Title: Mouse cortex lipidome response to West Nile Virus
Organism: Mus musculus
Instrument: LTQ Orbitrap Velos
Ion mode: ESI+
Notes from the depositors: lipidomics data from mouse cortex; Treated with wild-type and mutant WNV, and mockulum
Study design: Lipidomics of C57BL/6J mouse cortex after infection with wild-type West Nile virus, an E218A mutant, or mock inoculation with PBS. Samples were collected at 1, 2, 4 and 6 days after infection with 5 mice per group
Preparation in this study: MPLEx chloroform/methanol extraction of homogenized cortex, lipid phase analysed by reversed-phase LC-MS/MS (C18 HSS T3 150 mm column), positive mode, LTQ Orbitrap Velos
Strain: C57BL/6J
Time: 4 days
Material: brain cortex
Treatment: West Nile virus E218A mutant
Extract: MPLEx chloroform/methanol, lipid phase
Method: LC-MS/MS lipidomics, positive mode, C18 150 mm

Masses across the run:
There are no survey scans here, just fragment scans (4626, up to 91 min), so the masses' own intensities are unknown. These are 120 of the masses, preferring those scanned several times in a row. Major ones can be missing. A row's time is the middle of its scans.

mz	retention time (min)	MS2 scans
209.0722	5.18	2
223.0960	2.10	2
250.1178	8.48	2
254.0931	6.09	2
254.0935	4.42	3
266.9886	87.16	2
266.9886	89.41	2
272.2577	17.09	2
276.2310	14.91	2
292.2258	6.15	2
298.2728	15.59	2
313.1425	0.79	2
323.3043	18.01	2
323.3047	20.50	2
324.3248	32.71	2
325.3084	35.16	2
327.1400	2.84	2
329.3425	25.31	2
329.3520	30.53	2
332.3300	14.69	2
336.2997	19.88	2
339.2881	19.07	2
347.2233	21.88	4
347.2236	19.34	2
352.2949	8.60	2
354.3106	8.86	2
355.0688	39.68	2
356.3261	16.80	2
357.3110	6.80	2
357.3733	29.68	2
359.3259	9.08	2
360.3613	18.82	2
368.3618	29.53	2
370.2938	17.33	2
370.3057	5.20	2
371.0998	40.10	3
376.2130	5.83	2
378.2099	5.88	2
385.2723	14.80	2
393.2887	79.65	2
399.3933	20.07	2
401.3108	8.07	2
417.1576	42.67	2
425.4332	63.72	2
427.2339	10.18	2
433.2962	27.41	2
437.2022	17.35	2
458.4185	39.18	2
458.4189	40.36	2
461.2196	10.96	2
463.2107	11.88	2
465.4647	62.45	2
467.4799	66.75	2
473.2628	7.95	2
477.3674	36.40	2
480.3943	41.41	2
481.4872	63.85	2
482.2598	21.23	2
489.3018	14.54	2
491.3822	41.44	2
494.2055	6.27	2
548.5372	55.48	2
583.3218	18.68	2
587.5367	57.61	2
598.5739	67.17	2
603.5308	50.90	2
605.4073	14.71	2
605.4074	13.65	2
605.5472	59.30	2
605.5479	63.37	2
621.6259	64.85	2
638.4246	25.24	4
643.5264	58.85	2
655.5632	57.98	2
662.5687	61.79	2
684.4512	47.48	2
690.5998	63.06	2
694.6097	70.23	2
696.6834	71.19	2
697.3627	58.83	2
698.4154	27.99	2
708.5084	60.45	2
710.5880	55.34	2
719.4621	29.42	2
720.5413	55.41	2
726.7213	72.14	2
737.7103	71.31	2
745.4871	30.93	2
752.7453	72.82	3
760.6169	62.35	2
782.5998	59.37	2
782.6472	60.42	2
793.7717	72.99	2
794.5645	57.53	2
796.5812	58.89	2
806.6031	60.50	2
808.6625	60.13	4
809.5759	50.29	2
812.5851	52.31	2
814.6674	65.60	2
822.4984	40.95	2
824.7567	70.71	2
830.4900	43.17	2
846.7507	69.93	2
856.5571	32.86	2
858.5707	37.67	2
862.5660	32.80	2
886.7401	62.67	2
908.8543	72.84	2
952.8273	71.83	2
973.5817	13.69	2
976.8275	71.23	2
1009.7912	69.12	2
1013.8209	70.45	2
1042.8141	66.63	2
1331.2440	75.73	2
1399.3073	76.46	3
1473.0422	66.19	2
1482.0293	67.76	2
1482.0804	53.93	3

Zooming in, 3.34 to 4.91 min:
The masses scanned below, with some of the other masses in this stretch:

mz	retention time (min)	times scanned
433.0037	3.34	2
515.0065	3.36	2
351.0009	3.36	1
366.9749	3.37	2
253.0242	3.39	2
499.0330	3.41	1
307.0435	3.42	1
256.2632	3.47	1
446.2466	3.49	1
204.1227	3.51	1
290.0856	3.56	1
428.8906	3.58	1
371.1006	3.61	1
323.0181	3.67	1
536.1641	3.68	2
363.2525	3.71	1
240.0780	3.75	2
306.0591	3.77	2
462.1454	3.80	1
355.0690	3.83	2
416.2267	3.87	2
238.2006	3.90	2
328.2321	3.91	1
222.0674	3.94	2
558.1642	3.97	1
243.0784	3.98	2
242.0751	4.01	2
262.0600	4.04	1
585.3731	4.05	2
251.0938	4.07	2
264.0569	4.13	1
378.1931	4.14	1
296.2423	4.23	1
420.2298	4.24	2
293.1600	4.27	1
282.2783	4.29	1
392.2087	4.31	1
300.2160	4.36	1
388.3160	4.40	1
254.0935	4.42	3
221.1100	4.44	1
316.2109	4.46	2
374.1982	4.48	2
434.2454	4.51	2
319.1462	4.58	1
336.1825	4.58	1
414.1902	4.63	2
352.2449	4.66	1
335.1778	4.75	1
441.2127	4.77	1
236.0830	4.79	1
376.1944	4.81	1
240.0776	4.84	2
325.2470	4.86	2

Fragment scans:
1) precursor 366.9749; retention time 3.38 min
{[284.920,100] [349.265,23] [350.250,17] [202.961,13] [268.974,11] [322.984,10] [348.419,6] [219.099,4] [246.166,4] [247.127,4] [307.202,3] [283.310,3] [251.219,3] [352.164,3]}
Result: Probably not a sample metabolite as such: salt cluster ion, C8H12O8Na4K+. A better scan would help confirm this.

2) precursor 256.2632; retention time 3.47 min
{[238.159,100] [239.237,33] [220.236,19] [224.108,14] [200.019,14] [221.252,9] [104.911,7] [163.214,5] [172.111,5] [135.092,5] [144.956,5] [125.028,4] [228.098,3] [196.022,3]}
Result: Neutral losses: NH3 to 239.237.

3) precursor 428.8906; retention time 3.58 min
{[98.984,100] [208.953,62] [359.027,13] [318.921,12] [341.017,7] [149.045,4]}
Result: Likely Tris(1,3-dichloro-2-propyl) phosphate, O=P(OC(CCl)CCl)(OC(CCl)CCl)OC(CCl)CCl or a close isomer (C9H15Cl6O4P, [M+H]+). Likely class: Organic phosphoric acids and derivatives.
Ranked candidates for C9H15Cl6O4P [M+H]+: 0.40 Tris(1,3-dichloro-2-propyl) phosphate, O=P(OC(CCl)CCl)(OC(CCl)CCl)OC(CCl)CCl | 0.60 not listed

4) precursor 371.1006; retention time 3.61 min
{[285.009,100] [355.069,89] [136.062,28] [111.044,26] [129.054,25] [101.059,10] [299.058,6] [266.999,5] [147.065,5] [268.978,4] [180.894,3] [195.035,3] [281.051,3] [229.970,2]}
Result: Reads as siloxane background ion. A better scan would help confirm this.

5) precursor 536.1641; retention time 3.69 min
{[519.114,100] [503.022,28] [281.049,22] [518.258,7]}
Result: Reads as siloxane background ion. A better scan would help confirm this.

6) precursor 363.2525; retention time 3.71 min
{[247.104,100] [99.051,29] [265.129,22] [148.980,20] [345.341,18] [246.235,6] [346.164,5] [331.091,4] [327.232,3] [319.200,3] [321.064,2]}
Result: Ion formula probably C22H35O4+. A better scan would help confirm this. Much of the strong signal is not assigned to this ion.

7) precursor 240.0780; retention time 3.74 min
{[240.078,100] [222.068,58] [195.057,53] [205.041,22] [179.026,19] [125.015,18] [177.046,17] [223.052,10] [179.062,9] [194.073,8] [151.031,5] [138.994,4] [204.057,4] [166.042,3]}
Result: Peaks explained: 222.068 C12H13ClNO+, 205.041 C12H10ClO+, 195.057 C11H12ClO+. Likely Hydroxynorketamine, NC1(c2ccccc2Cl)CCCC(O)C1=O (C12H14ClNO2, [M+H]+). Likely class: Benzene and substituted derivatives.
Ranked candidates for C12H14ClNO2 [M+H]+: 0.72 Hydroxynorketamine, NC1(c2ccccc2Cl)CCCC(O)C1=O | 0.05 2-amino-2-(2-chlorophenyl)-5-hydroxycyclohexan-1-one, NC1(c2ccccc2Cl)CCC(O)CC1=O | 0.23 not listed

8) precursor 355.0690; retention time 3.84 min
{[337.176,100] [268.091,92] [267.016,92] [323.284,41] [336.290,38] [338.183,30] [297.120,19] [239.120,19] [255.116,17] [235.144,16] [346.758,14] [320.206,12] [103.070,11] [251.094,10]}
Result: Reads as siloxane background ion. A better scan would help confirm this.

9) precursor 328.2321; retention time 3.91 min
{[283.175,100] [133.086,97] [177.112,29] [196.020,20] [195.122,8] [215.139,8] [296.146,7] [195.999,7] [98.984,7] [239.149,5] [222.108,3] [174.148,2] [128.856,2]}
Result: Fragments: 283.175 C12H27O7+, 133.086 C6H13O3+. Likely formula C14H30O7 ([M+NH4]+, ion C14H34NO7+). Likely class: Organooxygen compounds.
Ranked candidates for C14H30O7 [M+NH4]+: 0.32 CCOCCOCCOCCOCCOCCOCCO | 0.68 not listed

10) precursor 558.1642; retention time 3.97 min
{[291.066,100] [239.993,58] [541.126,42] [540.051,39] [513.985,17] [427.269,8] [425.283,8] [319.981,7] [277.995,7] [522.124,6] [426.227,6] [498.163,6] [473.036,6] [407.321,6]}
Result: Ion formula probably C20H32NO17+.

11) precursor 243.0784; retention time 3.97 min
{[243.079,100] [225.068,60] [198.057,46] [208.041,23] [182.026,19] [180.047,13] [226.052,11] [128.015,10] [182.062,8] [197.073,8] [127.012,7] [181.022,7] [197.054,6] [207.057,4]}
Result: Neutral losses: NH3 to 226.052, H2O to 225.068, H2O + NH3 to 208.041, CH3NO to 198.057.

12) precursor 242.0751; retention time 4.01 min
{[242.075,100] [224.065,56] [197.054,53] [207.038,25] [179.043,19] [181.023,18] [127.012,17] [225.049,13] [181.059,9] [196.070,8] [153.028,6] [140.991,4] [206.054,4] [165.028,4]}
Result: Neutral losses: NH3 to 225.049, H2O to 224.065, H2O + NH3 to 207.038, CH3NO to 197.054.

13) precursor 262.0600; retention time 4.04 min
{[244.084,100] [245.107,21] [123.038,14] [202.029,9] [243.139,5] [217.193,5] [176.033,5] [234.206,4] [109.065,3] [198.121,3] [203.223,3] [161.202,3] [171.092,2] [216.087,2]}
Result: Composition C12H14ClNNaO2+; not identified further. Another ion of the same compound would help confirm this. Much of the strong signal is not assigned to this ion.

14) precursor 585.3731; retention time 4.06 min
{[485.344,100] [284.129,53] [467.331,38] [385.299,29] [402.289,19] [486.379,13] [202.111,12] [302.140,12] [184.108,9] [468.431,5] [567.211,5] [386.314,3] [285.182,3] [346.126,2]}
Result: Ion formula probably C30H53N2O9+. A better scan would help confirm this.

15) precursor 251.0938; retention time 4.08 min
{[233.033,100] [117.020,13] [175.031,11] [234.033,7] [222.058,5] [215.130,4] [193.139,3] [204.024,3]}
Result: Composition C13H16ClN2O+; not identified further. A better scan would help confirm this. Much of the strong signal is not assigned to this ion.

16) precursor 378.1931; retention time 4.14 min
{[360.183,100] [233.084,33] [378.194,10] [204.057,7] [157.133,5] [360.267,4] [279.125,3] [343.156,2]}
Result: Formula candidates: C20H29ClN3O2+, score 0.66; C17H32NO6S+, score 0.34. The first would be C20H28ClN3O2 as [M+H]+. Under C20H29ClN3O2+: fragment formulas: 360.183 C20H27ClN3O+, 233.084 C13H14ClN2+, 204.057 C12H11ClN+, 157.133 C8H17N2O+. Neutral losses: H2O to 360.183.

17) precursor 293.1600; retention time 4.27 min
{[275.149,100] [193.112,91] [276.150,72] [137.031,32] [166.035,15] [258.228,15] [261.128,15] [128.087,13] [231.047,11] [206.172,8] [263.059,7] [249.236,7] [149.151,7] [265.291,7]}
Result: Neutral losses: H2O to 275.149.

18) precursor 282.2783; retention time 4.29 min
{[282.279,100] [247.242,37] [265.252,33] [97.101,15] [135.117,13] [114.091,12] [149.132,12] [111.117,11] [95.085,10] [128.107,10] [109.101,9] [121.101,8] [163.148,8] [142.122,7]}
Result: Assigned ions: 265.252 C18H33O+, 247.242 C18H31+, 97.101 C7H13+. Tentatively the lipid FA 18:1 amide (C18H35NO, [M+H]+).

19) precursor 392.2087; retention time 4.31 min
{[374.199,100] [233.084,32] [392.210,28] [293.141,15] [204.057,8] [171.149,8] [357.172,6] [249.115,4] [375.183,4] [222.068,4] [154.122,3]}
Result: Fragment formulas: 374.199 C21H29ClN3O+, 357.172 C21H26ClN2O+, 293.141 C16H22ClN2O+, 233.084 C13H14ClN2+, 204.057 C12H11ClN+, 171.149 C9H19N2O+. Likely formula C21H30ClN3O2 ([M+H]+, ion C21H31ClN3O2+).

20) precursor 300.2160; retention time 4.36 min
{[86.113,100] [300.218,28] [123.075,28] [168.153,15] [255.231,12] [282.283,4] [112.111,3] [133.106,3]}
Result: Ion formula probably C16H30NO4+. A better scan would help confirm this. Much of the strong signal is not assigned to this ion.

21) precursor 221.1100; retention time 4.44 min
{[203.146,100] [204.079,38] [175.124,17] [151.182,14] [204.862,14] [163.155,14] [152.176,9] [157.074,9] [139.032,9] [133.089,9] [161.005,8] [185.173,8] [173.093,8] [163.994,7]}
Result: Unknown.

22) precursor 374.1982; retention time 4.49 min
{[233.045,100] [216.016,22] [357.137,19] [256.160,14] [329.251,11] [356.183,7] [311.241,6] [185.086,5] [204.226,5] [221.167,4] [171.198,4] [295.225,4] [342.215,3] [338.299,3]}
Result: Ion formula probably C21H29ClN3O+. A better scan would help confirm this. Much of the strong signal is not assigned to this ion.

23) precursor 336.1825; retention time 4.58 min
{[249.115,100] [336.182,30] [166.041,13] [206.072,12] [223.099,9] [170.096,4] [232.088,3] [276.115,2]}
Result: Likely formula C18H26ClN3O ([M+H]+, ion C18H27ClN3O+).

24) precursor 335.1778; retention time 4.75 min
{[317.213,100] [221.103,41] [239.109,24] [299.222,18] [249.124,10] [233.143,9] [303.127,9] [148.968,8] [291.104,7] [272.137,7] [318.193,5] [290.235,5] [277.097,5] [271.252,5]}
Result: Composition C18H27N2O2S+; not identified further. A better scan would help confirm this.

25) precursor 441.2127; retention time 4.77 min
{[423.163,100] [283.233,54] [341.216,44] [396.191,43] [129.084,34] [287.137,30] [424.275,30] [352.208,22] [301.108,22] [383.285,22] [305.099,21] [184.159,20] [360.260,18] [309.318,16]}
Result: Ion formula probably C23H29N4O5+. A better scan would help confirm this. Much of the strong signal is not assigned to this ion.

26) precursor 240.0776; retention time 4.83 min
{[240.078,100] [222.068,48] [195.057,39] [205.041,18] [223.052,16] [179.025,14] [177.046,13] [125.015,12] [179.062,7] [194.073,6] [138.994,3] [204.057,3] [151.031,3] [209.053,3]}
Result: Peaks explained: 222.068 C12H13ClNO+, 195.057 C11H12ClO+. Likely Hydroxynorketamine, NC1(c2ccccc2Cl)CCCC(O)C1=O (C12H14ClNO2, [M+H]+). Likely class: Benzene and substituted derivatives.
Ranked candidates for C12H14ClNO2 [M+H]+: 0.72 Hydroxynorketamine, NC1(c2ccccc2Cl)CCCC(O)C1=O | 0.05 2-amino-2-(2-chlorophenyl)-5-hydroxycyclohexan-1-one, NC1(c2ccccc2Cl)CCC(O)CC1=O | 0.23 not listed

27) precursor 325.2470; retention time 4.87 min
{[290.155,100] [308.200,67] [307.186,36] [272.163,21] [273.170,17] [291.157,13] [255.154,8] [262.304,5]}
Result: Ion formula probably C18H33N2O3+. Another ion of the same compound would help confirm this. Much of the strong signal is not assigned to this ion.

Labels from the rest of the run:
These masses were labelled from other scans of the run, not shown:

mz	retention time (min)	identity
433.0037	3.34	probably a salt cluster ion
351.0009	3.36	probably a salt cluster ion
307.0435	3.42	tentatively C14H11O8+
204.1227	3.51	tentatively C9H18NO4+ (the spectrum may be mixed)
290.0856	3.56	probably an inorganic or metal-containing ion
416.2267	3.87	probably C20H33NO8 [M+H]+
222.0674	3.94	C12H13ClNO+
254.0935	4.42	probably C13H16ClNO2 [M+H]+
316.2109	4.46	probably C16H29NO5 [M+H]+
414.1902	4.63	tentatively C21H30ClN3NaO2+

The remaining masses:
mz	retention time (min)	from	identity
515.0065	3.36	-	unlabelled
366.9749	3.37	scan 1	probably a salt cluster ion
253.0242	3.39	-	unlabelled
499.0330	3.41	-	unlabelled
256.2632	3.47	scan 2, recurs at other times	unlabelled (perhaps background, or a peak's tail)
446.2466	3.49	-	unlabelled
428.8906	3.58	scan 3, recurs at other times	likely Tris(1,3-dichloro-2-propyl) phosphate or an isomer, C9H15Cl6O4P [M+H]+, usually a lab contaminant (perhaps background, or a peak's tail)
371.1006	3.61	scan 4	probably a siloxane background ion
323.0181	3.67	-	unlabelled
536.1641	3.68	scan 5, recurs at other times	probably a siloxane background ion (perhaps background, or a peak's tail)
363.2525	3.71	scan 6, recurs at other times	tentatively C22H35O4+ (the spectrum may be mixed) (perhaps background, or a peak's tail)
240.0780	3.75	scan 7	likely Hydroxynorketamine, C12H14ClNO2 [M+H]+
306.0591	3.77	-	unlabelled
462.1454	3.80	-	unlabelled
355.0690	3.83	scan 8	probably a siloxane background ion
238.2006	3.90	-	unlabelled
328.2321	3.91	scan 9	probably C14H30O7 [M+NH4]+
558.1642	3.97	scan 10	tentatively C20H32NO17+
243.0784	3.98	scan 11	unlabelled
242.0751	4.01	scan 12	unlabelled
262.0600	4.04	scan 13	probably C12H14ClNNaO2+ (the spectrum may be mixed)
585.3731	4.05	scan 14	tentatively C30H53N2O9+
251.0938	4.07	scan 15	probably C13H16ClN2O+ (the spectrum may be mixed)
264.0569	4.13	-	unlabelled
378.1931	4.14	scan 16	unlabelled
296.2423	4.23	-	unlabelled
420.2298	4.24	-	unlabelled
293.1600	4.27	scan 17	unlabelled
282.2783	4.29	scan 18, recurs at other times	tentatively FA 18:1 amide, C18H35NO [M+H]+, usually a lab contaminant (perhaps background, or a peak's tail)
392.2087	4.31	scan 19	probably C21H30ClN3O2 [M+H]+
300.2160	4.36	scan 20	tentatively C16H30NO4+ (the spectrum may be mixed)
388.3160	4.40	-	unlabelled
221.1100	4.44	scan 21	unlabelled
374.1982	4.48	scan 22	tentatively C21H29ClN3O+ (the spectrum may be mixed)
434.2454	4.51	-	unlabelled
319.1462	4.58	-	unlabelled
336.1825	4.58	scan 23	probably C18H26ClN3O [M+H]+
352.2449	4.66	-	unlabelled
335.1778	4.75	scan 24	probably C18H27N2O2S+
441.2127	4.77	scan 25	tentatively C23H29N4O5+ (the spectrum may be mixed)
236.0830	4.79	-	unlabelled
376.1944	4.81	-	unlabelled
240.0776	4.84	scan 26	likely Hydroxynorketamine, C12H14ClNO2 [M+H]+
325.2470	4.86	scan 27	tentatively C18H33N2O3+ (the spectrum may be mixed)